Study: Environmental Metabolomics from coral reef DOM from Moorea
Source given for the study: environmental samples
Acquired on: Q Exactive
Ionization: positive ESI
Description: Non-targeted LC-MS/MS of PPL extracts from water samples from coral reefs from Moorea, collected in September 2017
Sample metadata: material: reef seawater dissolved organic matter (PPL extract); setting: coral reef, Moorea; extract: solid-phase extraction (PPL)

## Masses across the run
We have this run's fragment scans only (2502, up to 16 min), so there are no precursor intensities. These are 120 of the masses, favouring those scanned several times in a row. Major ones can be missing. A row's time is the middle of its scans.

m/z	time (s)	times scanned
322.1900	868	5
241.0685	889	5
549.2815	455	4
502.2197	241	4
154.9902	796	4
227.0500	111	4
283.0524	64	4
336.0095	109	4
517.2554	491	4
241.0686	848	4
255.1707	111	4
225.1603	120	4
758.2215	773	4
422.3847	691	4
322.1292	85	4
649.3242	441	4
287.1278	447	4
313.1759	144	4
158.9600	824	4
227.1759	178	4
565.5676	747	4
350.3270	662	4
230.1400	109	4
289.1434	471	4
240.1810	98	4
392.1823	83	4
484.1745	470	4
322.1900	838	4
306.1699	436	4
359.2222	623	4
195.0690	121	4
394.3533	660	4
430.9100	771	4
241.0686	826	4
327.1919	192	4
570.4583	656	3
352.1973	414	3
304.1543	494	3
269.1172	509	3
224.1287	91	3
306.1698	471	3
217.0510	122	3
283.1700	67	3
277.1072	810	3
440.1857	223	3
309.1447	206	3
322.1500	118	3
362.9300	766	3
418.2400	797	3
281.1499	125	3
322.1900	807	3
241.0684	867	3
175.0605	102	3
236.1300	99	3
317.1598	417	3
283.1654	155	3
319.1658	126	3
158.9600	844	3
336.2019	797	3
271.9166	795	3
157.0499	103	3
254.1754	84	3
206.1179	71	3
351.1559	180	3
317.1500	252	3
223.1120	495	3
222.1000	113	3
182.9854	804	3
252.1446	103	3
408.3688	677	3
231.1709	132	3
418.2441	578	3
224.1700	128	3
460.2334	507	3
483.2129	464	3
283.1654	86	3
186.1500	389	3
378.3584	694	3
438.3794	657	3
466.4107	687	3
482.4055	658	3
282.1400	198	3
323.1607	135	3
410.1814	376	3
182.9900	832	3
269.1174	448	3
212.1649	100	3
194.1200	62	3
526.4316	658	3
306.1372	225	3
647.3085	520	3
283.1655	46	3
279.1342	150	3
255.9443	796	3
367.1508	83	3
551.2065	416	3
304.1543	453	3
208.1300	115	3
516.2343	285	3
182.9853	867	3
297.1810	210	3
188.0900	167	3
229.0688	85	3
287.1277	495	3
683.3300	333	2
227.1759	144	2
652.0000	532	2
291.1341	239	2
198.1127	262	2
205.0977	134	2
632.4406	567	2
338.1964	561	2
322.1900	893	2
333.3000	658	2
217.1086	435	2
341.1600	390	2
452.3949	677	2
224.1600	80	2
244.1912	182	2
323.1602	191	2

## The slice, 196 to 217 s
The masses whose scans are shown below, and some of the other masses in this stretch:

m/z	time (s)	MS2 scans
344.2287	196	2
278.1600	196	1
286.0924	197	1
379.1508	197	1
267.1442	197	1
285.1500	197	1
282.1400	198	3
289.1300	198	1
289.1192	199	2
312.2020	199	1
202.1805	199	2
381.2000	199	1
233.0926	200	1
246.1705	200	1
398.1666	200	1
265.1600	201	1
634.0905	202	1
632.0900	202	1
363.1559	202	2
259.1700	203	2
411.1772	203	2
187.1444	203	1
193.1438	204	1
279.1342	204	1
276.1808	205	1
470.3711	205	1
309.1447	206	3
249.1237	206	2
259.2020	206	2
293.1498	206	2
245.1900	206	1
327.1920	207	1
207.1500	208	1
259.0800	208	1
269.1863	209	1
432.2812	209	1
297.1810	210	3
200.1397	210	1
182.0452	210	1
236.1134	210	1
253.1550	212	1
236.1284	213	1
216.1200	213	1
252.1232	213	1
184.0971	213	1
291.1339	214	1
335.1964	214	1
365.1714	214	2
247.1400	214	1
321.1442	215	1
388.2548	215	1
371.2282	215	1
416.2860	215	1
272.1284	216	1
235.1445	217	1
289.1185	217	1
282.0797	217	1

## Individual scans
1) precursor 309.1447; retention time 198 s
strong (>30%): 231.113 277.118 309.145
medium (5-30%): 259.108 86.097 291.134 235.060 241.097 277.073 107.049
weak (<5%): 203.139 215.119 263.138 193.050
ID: Likely formula C15H20N2O5 ([M+H]+, ion C15H21N2O5+).

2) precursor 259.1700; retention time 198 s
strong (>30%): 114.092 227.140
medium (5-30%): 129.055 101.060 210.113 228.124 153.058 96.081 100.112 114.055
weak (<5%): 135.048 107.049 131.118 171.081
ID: By mass alone: 101.060 C5H9O2+, 100.112 C6H14N+, 96.081 C6H10N+.

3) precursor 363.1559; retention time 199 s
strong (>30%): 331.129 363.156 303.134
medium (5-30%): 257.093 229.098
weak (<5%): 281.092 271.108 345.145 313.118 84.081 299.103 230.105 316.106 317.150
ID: Likely formula C18H22N2O6 ([M+H]+, ion C18H23N2O6+).

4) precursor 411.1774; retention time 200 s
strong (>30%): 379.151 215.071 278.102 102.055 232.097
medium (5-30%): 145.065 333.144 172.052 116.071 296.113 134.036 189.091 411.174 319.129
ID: Ranked ion formulas (unconfirmed): C19H27N2O8+ 0.39. Mass differences fit CH4O to 379.151. By mass alone: 116.071 C5H10NO2+, 102.055 C4H8NO2+.

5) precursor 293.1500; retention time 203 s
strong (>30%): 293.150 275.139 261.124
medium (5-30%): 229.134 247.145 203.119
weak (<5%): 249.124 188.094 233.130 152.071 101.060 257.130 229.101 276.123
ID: Ion formula C15H21N2O4+; adduct and structure open.

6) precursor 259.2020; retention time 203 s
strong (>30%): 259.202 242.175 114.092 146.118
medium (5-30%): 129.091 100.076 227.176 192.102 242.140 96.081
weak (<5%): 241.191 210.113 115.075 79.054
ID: Likely formula C13H26N2O3 ([M+H]+, ion C13H27N2O3+). Likely class: Fatty Acyls.
Chance of each structure for C13H26N2O3 [M+H]+:
  methyl 6-(6-aminohexanoylamino)hexanoate, COC(=O)CCCCCNC(=O)CCCCCN (in silico) 0.21
  other 0.79

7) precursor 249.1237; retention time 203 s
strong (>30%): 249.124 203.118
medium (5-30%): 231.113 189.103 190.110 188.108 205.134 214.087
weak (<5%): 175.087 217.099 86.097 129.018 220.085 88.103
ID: Ion formula C13H17N2O3+; adduct and structure open.

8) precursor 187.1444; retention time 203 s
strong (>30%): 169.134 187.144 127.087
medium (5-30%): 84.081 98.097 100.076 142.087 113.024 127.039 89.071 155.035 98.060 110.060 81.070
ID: Ion formula C9H19N2O2+; adduct and structure open.

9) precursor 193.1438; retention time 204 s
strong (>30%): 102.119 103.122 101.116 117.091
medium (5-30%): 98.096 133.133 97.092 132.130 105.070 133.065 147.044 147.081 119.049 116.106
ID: Ion formula C9H21O4+; adduct and structure open. This scan alone may not settle the call. Much of the strong signal is not assigned to this ion.

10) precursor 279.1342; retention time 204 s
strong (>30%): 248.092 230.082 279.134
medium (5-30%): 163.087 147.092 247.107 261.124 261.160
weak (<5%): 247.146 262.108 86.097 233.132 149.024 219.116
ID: Ion formula C14H19N2O4+; adduct and structure open.

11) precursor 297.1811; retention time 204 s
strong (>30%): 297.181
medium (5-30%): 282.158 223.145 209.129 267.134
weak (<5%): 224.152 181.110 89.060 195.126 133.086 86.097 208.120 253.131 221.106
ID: Ion formula probably C15H25N2O4+. This ion alone may not settle the call.

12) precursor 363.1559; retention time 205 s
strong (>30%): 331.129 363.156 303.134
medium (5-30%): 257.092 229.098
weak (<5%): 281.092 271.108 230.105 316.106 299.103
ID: Likely formula C18H22N2O6 ([M+H]+, ion C18H23N2O6+).

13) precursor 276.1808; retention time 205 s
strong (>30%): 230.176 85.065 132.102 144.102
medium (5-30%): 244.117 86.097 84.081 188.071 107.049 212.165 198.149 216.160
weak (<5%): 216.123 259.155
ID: Likely formula C13H25NO5 ([M+H]+, ion C13H26NO5+).

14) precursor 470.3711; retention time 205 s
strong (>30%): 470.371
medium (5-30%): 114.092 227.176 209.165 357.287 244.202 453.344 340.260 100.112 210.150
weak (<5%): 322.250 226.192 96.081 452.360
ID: Ion formula C24H48N5O4+; adduct and structure open. Likely class: Carboxylic acids and derivatives.

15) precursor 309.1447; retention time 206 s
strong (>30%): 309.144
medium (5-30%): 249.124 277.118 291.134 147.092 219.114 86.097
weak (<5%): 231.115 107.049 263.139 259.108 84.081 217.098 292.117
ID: Likely formula C15H20N2O5 ([M+H]+, ion C15H21N2O5+).

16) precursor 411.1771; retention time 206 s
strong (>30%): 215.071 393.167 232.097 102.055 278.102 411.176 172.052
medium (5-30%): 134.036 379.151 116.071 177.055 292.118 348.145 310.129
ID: Ranked ion formulas (unconfirmed): C19H27N2O8+ 0.85. Top candidate: [M+H]+ of C19H26N2O8. Mass differences fit H2O to 393.167, CH4O to 379.151. By mass alone: 116.071 C5H10NO2+, 102.055 C4H8NO2+.

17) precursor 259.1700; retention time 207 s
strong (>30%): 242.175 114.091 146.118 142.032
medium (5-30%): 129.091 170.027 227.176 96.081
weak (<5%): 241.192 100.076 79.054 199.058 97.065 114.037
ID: Ion formula probably C17H23O2+. May be an in-source fragment. Much of the strong signal is not assigned to this ion.

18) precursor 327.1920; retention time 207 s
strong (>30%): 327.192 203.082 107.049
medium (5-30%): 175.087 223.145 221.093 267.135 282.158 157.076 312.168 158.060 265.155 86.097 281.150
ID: Probably not a sample metabolite as such: calcium adduct ion, CaC10H31N4O5+.

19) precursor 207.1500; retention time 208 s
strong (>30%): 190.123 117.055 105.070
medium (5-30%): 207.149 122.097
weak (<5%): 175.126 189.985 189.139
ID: Likely formula C12H18N2O ([M+H]+, ion C12H19N2O+).
Chance of each structure for C12H18N2O [M+H]+:
  4-amino-N-(2-phenylethyl)butanamide, NCCCC(=O)NCCc1ccccc1 0.22
  other 0.78

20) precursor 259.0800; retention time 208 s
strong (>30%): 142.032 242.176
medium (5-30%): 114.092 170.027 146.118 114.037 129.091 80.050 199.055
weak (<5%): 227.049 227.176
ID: By mass alone: 129.091 C7H13O2+, 80.050 C5H6N+.

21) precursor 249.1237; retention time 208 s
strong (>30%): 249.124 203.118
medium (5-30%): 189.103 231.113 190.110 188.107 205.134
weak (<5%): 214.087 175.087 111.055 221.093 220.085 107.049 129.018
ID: Ion formula C13H17N2O3+; adduct and structure open.

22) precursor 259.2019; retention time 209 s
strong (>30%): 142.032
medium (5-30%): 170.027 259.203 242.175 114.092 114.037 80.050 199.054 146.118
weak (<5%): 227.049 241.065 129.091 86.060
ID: Ion formula C13H27N2O3+; adduct and structure open. This scan alone may not settle the call. Much of the strong signal is not assigned to this ion.

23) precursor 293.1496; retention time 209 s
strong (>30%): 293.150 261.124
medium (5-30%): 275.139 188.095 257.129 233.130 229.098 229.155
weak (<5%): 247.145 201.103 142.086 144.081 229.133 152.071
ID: Ion formula C15H21N2O4+; adduct and structure open.

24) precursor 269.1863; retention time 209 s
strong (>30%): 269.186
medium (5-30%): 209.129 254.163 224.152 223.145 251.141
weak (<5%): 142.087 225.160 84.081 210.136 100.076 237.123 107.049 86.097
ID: Ion formula probably C14H25N2O3+.

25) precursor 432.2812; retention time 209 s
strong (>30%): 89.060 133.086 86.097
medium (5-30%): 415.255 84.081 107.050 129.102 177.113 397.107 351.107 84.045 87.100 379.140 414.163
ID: Ion formula probably C18H42NO10+. This scan alone may not settle the call.

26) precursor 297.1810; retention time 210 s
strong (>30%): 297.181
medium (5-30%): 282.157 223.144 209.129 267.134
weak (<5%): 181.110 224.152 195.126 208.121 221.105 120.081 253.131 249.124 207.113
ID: Ion formula probably C15H25N2O4+. This ion alone may not settle the call.

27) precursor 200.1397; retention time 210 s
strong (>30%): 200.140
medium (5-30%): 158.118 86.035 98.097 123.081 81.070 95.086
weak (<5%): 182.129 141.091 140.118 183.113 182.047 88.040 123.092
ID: Likely formula C9H17N3O2 ([M+H]+, ion C9H18N3O2+).

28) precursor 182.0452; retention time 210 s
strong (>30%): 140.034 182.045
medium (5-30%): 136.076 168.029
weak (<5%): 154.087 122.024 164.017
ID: [M+H]+ of C8H7NO4, probably COC(=O)c1cccc(C(=O)O)n1. Likely class: Pyridines and derivatives.
Chance of each structure for C8H7NO4 [M+H]+:
  COC(=O)c1cccc(C(=O)O)n1 0.71
  other 0.29

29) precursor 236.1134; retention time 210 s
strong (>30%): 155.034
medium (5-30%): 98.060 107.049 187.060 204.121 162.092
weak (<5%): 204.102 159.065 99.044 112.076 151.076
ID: Ion formula probably C9H18NO6+.

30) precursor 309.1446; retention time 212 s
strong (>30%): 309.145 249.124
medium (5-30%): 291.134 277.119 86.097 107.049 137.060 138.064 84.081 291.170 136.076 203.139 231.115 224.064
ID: Likely formula C15H20N2O5 ([M+H]+, ion C15H21N2O5+).

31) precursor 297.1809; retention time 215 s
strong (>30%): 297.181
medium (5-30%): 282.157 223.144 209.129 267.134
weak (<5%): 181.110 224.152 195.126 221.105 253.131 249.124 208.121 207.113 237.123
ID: Ion formula probably C15H25N2O4+. This ion alone may not settle the call.

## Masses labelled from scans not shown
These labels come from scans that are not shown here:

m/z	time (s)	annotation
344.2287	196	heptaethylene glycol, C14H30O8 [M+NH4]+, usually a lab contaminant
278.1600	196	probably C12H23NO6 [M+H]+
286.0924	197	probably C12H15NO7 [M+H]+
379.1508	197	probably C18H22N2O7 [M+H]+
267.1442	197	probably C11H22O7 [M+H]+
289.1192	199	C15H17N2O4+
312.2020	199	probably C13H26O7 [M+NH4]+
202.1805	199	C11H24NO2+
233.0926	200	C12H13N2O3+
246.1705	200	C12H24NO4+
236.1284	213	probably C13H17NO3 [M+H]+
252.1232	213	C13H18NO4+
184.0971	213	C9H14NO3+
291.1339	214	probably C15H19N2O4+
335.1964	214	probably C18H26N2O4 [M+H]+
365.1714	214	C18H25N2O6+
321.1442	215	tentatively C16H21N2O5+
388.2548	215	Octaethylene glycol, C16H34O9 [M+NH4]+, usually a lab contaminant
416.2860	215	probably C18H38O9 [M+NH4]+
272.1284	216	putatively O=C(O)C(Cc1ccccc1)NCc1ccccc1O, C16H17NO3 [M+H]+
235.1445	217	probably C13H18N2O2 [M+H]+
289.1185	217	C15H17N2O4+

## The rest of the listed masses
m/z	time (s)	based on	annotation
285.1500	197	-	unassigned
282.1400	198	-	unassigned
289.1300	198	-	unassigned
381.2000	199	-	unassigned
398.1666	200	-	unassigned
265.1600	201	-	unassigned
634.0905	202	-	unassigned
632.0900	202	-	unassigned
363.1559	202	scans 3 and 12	probably C18H22N2O6 [M+H]+
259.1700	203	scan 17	tentatively C17H23O2+ (the spectrum may be mixed)
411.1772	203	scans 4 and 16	unassigned
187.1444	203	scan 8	C9H19N2O2+
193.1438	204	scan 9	probably C9H21O4+ (the spectrum may be mixed)
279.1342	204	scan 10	C14H19N2O4+
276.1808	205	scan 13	probably C13H25NO5 [M+H]+
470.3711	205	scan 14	C24H48N5O4+
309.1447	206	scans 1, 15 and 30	probably C15H20N2O5 [M+H]+
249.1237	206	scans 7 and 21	C13H17N2O3+
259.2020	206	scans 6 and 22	probably C13H26N2O3 [M+H]+
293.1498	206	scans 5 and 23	C15H21N2O4+
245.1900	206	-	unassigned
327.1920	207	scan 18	probably a calcium adduct ion
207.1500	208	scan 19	probably C12H18N2O [M+H]+
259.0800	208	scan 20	unassigned
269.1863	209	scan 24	tentatively C14H25N2O3+
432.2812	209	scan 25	tentatively C18H42NO10+
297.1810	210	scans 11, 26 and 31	tentatively C15H25N2O4+
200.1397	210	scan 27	probably C9H17N3O2 [M+H]+
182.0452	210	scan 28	likely COC(=O)c1cccc(C(=O)O)n1, C8H7NO4 [M+H]+
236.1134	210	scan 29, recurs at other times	tentatively C9H18NO6+ (perhaps background, or a peak's tail)
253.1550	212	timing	probably [M+NH4]+ of the molecule that gives 236.1284 (C13H17NO3)
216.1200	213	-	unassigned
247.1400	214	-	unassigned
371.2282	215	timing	probably [M+H]+ of the molecule that gives 388.2548 (Octaethylene glycol), usually a lab contaminant
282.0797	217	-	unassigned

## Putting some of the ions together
- At 213 s, 2 masses probably come from one molecule, C13H17NO3: 236.1284 [M+H]+ and 253.1550 [M+NH4]+.
- At 215 s, 2 masses probably come from one molecule, Octaethylene glycol (C16H34O9), usually a lab contaminant: 388.2548 [M+NH4]+ and 371.2282 [M+H]+.